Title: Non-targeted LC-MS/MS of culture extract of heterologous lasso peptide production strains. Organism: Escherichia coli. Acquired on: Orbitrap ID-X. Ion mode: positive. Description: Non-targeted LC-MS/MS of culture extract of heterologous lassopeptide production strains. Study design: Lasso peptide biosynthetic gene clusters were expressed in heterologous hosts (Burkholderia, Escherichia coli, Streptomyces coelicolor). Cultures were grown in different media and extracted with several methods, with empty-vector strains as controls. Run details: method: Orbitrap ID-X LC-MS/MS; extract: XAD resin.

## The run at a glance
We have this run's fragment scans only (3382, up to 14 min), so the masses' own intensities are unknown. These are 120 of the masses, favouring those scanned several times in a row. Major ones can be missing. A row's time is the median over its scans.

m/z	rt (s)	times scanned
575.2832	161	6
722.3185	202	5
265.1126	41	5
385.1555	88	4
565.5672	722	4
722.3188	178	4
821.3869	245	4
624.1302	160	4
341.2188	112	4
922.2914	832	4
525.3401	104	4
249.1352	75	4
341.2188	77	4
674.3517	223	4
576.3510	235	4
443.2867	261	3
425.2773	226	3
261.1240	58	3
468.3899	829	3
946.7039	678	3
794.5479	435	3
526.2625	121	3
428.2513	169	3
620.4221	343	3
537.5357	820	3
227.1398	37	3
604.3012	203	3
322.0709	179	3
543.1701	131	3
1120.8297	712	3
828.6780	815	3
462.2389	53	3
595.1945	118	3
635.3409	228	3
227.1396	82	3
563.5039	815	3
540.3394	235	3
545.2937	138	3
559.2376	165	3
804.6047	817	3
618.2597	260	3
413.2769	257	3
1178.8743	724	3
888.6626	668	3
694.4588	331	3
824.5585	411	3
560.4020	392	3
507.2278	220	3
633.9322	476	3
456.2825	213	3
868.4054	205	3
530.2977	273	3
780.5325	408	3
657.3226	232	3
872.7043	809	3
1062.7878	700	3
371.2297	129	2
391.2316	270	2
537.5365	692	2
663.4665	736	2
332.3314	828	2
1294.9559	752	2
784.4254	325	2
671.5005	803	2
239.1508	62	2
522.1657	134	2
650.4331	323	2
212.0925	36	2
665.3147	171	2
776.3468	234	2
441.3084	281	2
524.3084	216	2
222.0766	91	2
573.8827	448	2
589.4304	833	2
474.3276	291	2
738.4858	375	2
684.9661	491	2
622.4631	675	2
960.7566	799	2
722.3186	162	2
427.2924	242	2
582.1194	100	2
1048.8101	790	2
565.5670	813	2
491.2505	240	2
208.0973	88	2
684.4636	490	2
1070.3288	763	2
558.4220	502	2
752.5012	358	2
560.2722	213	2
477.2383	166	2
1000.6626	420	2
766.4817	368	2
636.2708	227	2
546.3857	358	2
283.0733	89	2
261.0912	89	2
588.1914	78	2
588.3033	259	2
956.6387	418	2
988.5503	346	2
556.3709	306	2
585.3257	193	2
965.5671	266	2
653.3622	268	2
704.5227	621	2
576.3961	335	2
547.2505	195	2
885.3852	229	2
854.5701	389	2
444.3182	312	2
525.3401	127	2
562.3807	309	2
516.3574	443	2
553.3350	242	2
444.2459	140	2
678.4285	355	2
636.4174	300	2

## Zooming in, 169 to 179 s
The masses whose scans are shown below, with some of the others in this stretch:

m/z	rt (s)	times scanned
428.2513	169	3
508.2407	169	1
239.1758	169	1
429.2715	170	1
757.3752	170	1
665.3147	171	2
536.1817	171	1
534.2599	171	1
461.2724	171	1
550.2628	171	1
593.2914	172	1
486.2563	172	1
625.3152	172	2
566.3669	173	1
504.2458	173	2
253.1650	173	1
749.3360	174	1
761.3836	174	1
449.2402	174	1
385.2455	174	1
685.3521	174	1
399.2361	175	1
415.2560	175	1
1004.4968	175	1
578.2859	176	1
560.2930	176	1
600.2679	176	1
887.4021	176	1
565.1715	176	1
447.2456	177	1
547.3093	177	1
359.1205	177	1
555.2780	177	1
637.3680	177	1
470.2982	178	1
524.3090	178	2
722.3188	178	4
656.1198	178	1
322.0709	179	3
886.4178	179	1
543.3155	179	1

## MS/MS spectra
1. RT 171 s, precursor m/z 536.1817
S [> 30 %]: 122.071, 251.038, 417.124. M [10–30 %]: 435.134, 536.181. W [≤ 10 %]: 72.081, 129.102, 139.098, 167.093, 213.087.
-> By mass alone: 122.071 C6H8N3+, 72.081 C4H10N+. Ranked ion formulas (unconfirmed): C23H30N5O8S+, score 0.10.

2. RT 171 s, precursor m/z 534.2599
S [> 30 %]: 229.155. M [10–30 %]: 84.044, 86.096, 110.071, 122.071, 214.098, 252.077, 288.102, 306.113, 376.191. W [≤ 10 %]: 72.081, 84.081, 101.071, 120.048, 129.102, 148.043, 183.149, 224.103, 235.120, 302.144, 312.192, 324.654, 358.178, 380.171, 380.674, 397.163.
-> Ion C22H40N5O8S+, likely [M+H]+ of C22H39N5O8S; structure open. Confidence 0.96. Likely class: Polypeptides.
Fragment ions:
72.081 C4H10N+
84.044 C4H6NO+
84.081 C5H10N+
86.096 C5H12N+
101.071 C4H9N2O+
110.071 C5H8N3+
120.048 C4H10NOS+
122.071 C6H8N3+
129.102 C6H13N2O+
148.043 C5H10NO2S+
183.149 C10H19N2O+
224.103 C10H14N3O3+
229.155 C11H21N2O3+
235.120 C11H15N4O2+
306.113 C11H20N3O5S+
312.192 C15H26N3O4+
358.178 C16H28N3O4S+
376.191 C16H30N3O5S+
380.171 C19H26NO7+

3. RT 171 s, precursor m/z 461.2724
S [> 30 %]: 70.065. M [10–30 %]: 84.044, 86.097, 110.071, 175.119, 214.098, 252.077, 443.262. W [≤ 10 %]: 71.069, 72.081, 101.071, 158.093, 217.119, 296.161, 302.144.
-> Precursor loses H2O to 443.262. Ranked ion formulas (unconfirmed): C19H37N6O7+, score 0.56. If right, neutral C19H36N6O7, [M+H]+. If C19H37N6O7+: assigned product ions: 443.262 C19H35N6O6+, 296.161 C14H22N3O4+, 252.077 C14H10N3O2+, 214.098 C12H12N3O+, 175.119 C6H15N4O2+, 158.093 C6H12N3O2+, 110.071 C5H8N3+, 101.071 C4H9N2O+, 86.097 C5H12N+, 84.044 C4H6NO+, 72.081 C4H10N+, 70.065 C4H8N+.

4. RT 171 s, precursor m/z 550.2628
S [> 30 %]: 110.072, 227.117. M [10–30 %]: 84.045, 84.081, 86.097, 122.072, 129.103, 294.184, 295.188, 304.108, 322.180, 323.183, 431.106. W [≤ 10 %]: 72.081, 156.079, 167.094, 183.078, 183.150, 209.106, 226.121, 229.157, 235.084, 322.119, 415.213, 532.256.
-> Ion formula probably C24H36N7O8+. Confidence 0.53.
Fragment ions:
72.081 C4H10N+
84.045 C4H6NO+
84.081 C5H10N+
86.097 C5H12N+
110.072 C5H8N3+
122.072 C6H8N3+
129.103 C6H13N2O+
227.117 C12H13N5+•
295.188 C13H23N6O2+

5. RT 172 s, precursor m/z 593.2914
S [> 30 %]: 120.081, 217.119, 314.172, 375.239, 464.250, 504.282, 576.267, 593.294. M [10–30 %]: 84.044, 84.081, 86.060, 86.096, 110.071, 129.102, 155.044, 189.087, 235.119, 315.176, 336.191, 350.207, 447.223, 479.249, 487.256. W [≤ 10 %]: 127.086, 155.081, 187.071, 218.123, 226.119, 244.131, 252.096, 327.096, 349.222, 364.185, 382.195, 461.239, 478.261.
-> Ion C25H42N6NaO9+, likely [M+Na]+ of C25H42N6O9; structure open. Confidence 0.90.
Fragment ions:
84.044 C4H6NO+
84.081 C5H10N+
86.060 C4H8NO+
86.096 C5H12N+
110.071 C5H8N3+
120.081 C8H10N+
127.086 C6H11N2O+
129.102 C6H13N2O+
155.044 C6H7N2O3+
155.081 C7H11N2O2+
187.071 C7H11N2O4+
189.087 C7H13N2O4+
226.119 C10H16N3O3+
235.119 C11H15N4O2+
244.131 C13H19NNaO2+
327.096 C15H16N2NaO5+
336.191 C17H26N3O4+
350.207 C18H28N3O4+
364.185 C16H27N3NaO5+
382.195 C16H29N3NaO6+
461.239 C23H33N4O6+
464.250 C22H34N5O6+
504.282 C25H38N5O6+
593.294 C25H42N6NaO9+ precursor

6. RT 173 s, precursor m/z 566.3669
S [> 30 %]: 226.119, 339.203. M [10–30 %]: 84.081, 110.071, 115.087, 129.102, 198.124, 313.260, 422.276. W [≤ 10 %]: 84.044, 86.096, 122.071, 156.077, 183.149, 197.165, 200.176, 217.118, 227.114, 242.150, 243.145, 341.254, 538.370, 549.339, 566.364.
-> Ion C27H48N7O6+, likely [M+H]+ of C27H47N7O6; structure open. Confidence 0.97. Likely class: Carboxylic acids and derivatives.
Fragment ions:
84.044 C4H6NO+
84.081 C5H10N+
86.096 C5H12N+
110.071 C5H8N3+
115.087 C5H11N2O+
122.071 C6H8N3+
129.102 C6H13N2O+
156.077 C6H10N3O2+
183.149 C10H19N2O+
197.165 C11H21N2O+
198.124 C9H16N3O2+
200.176 C10H22N3O+
217.118 C9H17N2O4+
226.119 C10H16N3O3+
227.114 C9H15N4O3+
242.150 C11H20N3O3+
243.145 C10H19N4O3+
313.260 C16H33N4O2+
339.203 C16H27N4O4+
341.254 C17H33N4O3+
422.276 C21H36N5O4+
538.370 C26H48N7O5+ loss of CO
549.339 C27H45N6O6+ loss of NH3
566.364 C27H48N7O6+ precursor

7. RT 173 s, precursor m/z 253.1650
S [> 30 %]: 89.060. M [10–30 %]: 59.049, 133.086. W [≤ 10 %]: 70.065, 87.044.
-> Ion C11H25O6+, likely [M+H]+ of C11H24O6; structure open. Confidence 0.95. Likely class: Organooxygen compounds.
Candidates for C11H24O6 [M+H]+, with the chance of each:
0.11 CC(CO)OCCOCCOCCOCCO (in silico)
0.89 something else
Fragment ions:
59.049 C3H7O+
87.044 C4H7O2+
89.060 C4H9O2+

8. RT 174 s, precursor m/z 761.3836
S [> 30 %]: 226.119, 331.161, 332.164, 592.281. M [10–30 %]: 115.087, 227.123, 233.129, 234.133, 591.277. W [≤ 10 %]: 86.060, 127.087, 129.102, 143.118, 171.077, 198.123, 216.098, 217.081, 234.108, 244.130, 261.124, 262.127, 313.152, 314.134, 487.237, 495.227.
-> Ion C35H53N8O11+, likely [M+H]+ of C35H52N8O11; structure open. This scan alone may not settle the call. Confidence 0.90.
Fragment ions:
86.060 C4H8NO+
115.087 C5H11N2O+
127.087 C6H11N2O+
129.102 C6H13N2O+
143.118 C7H15N2O+
171.077 C7H11N2O3+
198.123 C9H16N3O2+
217.081 C8H13N2O5+
226.119 C10H16N3O3+
233.129 C13H17N2O2+
234.108 C8H16N3O5+
234.133 C10H20NO5+
261.124 C14H17N2O3+
262.127 C7H16N7O4+
313.152 C14H17N8O+
314.134 C13H20N3O6+
332.164 C22H22NO2+
487.237 C16H35N6O11+
591.277 C27H39N6O9+

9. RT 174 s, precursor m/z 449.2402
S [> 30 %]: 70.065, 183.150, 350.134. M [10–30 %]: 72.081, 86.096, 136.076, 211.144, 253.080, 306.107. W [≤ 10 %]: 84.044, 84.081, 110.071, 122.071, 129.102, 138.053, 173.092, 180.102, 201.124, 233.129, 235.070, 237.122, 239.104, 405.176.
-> Ion C22H33N4O6+, likely [M+H]+ of C22H32N4O6; structure open. Confidence 0.99. Likely class: Polypeptides.
Fragment ions:
70.065 C4H8N+
72.081 C4H10N+
84.044 C4H6NO+
84.081 C5H10N+
86.096 C5H12N+
110.071 C5H8N3+
122.071 C6H8N3+
129.102 C6H13N2O+
136.076 C8H10NO+
173.092 C7H13N2O3+
180.102 C10H14NO2+
183.150 C10H19N2O+
201.124 C9H17N2O3+
211.144 C11H19N2O2+
233.129 C13H17N2O2+
239.104 C11H15N2O4+
306.107 C14H16N3O5+
350.134 C16H20N3O6+ loss of C6H13N
405.176 C19H25N4O6+ loss of C3H8

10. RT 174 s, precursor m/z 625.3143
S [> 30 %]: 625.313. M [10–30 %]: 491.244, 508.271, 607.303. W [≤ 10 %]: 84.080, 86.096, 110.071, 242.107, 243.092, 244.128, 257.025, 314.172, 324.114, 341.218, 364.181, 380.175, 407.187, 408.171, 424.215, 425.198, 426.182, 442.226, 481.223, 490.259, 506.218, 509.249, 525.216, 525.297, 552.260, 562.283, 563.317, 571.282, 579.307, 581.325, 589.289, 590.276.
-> Precursor loses H2O to 607.303, H2O + NH3 to 590.276, CO2 to 581.325, CH2O2 to 579.307. By mass alone: 110.071 C5H8N3+, 86.096 C5H12N+, 84.080 C5H10N+.

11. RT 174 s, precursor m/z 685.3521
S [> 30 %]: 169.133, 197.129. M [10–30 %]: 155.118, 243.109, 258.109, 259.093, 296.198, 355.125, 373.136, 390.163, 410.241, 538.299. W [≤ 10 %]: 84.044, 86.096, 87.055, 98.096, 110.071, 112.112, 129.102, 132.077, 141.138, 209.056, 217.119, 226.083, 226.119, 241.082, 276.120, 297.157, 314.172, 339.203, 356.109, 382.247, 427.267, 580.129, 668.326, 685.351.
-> By mass alone: 169.133 C9H17N2O+, 155.118 C8H15N2O+, 129.102 C6H13N2O+, 112.112 C7H14N+, 98.096 C6H12N+, 87.055 C3H7N2O+, 86.096 C5H12N+, 84.044 C4H6NO+. Ranked ion formulas (unconfirmed): C28H53N4O15+, score 0.31.

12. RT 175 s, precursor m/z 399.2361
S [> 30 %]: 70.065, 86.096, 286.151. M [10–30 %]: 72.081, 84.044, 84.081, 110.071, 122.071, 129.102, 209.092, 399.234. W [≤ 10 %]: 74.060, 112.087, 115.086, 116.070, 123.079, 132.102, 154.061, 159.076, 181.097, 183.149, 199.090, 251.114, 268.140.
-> Probably not a sample metabolite as such: magnesium adduct ion, MgC18H35N2O6+. Confidence 0.51.

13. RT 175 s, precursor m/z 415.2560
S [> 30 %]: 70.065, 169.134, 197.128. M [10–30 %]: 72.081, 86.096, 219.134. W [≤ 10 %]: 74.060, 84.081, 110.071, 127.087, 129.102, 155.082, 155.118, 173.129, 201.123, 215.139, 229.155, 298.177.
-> Ion C19H35N4O6+, likely [M+H]+ of C19H34N4O6; structure open. Confidence 0.97.
Fragment ions:
70.065 C4H8N+
72.081 C4H10N+
74.060 C3H8NO+
84.081 C5H10N+
86.096 C5H12N+
110.071 C5H8N3+
127.087 C6H11N2O+
129.102 C6H13N2O+
155.082 C7H11N2O2+
155.118 C8H15N2O+
169.134 C9H17N2O+
173.129 C8H17N2O2+
197.128 C10H17N2O2+
201.123 C9H17N2O3+
215.139 C10H19N2O3+
219.134 C9H19N2O4+
229.155 C11H21N2O3+
298.177 C14H24N3O4+

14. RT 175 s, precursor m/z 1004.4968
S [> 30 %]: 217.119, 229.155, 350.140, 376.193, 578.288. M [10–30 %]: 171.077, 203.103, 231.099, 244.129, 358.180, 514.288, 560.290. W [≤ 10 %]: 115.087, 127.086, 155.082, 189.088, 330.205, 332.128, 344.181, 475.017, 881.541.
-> By mass alone: 171.077 C7H11N2O3+, 155.082 C7H11N2O2+.

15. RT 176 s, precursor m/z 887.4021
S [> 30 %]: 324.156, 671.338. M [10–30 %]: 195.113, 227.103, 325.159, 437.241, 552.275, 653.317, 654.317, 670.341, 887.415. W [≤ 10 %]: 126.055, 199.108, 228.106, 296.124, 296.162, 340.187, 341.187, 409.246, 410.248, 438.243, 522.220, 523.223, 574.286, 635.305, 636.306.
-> Ion formula probably C37H59N8O17+. This scan alone may not settle the call. Confidence 0.70.
Fragment ions:
126.055 C6H8NO2+
195.113 C10H15N2O2+
199.108 C9H15N2O3+
227.103 C10H15N2O4+
296.124 C13H18N3O5+
341.187 C20H25N2O3+

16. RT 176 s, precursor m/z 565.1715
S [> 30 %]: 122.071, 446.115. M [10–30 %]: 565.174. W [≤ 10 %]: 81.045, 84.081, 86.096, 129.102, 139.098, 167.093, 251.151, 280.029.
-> By mass alone: 139.098 C6H11N4+, 122.071 C6H8N3+, 86.096 C5H12N+.

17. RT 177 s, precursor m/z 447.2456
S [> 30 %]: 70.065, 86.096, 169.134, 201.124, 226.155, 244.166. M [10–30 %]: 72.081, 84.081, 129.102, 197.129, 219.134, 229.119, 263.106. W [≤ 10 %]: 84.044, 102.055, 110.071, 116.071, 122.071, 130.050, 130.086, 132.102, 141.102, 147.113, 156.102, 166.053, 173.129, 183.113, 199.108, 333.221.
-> Ion C19H35N4O8+, likely [M+H]+ of C19H34N4O8; structure open. Confidence 0.86. Likely class: Polypeptides.
Candidates for C19H34N4O8 [M+H]+, with the chance of each:
0.08 CCC(C)C(NC(=O)C(CO)NC(=O)C(CC(=O)O)NC(=O)C(N)CC(C)C)C(=O)O (in silico)
0.04 CC(C)CC(N)C(=O)NC(CC(=O)O)C(=O)NC(CO)C(=O)NC(CC(C)C)C(=O)O (in silico)
0.88 something else
Fragment ions:
70.065 C4H8N+
72.081 C4H10N+
84.044 C4H6NO+
84.081 C5H10N+
86.096 C5H12N+
102.055 C4H8NO2+
110.071 C5H8N3+
116.071 C5H10NO2+
122.071 C6H8N3+
129.102 C6H13N2O+
130.050 C5H8NO3+
130.086 C6H12NO2+
132.102 C6H14NO2+
141.102 C7H13N2O+
147.113 C6H15N2O2+
156.102 C8H14NO2+
169.134 C9H17N2O+
173.129 C8H17N2O2+
183.113 C9H15N2O2+
197.129 C10H17N2O2+
199.108 C9H15N2O3+
201.124 C9H17N2O3+
219.134 C9H19N2O4+
226.155 C11H20N3O2+
229.119 C10H17N2O4+
244.166 C11H22N3O3+

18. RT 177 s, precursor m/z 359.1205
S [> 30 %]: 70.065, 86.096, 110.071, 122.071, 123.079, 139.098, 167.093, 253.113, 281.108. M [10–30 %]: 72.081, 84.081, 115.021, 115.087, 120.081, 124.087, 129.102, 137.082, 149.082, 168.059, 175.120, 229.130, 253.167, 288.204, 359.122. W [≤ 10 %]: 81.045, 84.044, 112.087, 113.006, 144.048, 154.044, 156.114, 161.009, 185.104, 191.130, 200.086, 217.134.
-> By mass alone: 149.082 C7H9N4+, 139.098 C6H11N4+, 137.082 C6H9N4+, 129.102 C6H13N2O+, 124.087 C6H10N3+, 122.071 C6H8N3+, 120.081 C8H10N+, 115.087 C5H11N2O+, 112.087 C5H10N3+, 110.071 C5H8N3+, 86.096 C5H12N+, 84.081 C5H10N+, 84.044 C4H6NO+, 81.045 C4H5N2+, 72.081 C4H10N+, 70.065 C4H8N+. Ranked ion formulas (unconfirmed): C13H19N4O8+, score 0.29.

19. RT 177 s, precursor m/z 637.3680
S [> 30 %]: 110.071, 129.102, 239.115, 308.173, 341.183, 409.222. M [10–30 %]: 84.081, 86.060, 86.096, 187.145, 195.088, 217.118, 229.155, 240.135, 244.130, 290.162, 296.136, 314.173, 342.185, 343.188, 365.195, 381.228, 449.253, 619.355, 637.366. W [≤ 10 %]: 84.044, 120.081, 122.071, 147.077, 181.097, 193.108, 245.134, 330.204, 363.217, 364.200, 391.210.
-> Precursor loses H2O to 619.355. By mass alone: 129.102 C6H13N2O+, 122.071 C6H8N3+, 120.081 C8H10N+, 110.071 C5H8N3+, 86.096 C5H12N+, 86.060 C4H8NO+, 84.081 C5H10N+, 84.044 C4H6NO+.

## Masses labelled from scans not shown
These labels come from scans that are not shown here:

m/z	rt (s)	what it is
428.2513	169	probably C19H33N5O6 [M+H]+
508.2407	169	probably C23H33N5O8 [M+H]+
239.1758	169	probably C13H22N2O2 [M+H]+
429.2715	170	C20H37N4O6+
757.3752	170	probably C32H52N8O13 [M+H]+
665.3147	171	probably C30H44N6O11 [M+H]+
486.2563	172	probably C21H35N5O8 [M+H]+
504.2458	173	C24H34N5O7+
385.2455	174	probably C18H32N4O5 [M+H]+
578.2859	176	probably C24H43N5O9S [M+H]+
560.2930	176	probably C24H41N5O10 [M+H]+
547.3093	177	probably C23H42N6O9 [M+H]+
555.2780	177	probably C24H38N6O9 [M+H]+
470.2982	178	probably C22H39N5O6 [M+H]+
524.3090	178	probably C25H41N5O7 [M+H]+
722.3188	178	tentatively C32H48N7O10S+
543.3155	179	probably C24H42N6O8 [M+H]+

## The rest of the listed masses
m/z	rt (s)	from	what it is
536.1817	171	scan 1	unknown
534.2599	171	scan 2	probably C22H39N5O8S [M+H]+
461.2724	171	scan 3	unknown
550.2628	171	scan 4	tentatively C24H36N7O8+
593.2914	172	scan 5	probably C25H42N6O9 [M+Na]+
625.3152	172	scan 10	unknown
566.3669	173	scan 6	probably C27H47N7O6 [M+H]+
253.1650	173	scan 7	probably C11H24O6 [M+H]+
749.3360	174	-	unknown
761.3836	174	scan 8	probably C35H52N8O11 [M+H]+
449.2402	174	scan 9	probably C22H32N4O6 [M+H]+
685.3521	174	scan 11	unknown
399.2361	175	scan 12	probably a magnesium adduct ion
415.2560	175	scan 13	probably C19H34N4O6 [M+H]+
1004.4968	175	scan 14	unknown
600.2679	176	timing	probably [M+Na]+ of the molecule that gives 578.2859 (C24H43N5O9S)
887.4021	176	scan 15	tentatively C37H59N8O17+
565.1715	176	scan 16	unknown
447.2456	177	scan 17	probably C19H34N4O8 [M+H]+
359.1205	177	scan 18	unknown
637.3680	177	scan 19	unknown
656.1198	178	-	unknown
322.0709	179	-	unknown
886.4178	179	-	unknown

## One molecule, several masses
- At 176 s, 2 masses probably come from one molecule, C24H43N5O9S: 578.2859 [M+H]+ and 600.2679 [M+Na]+.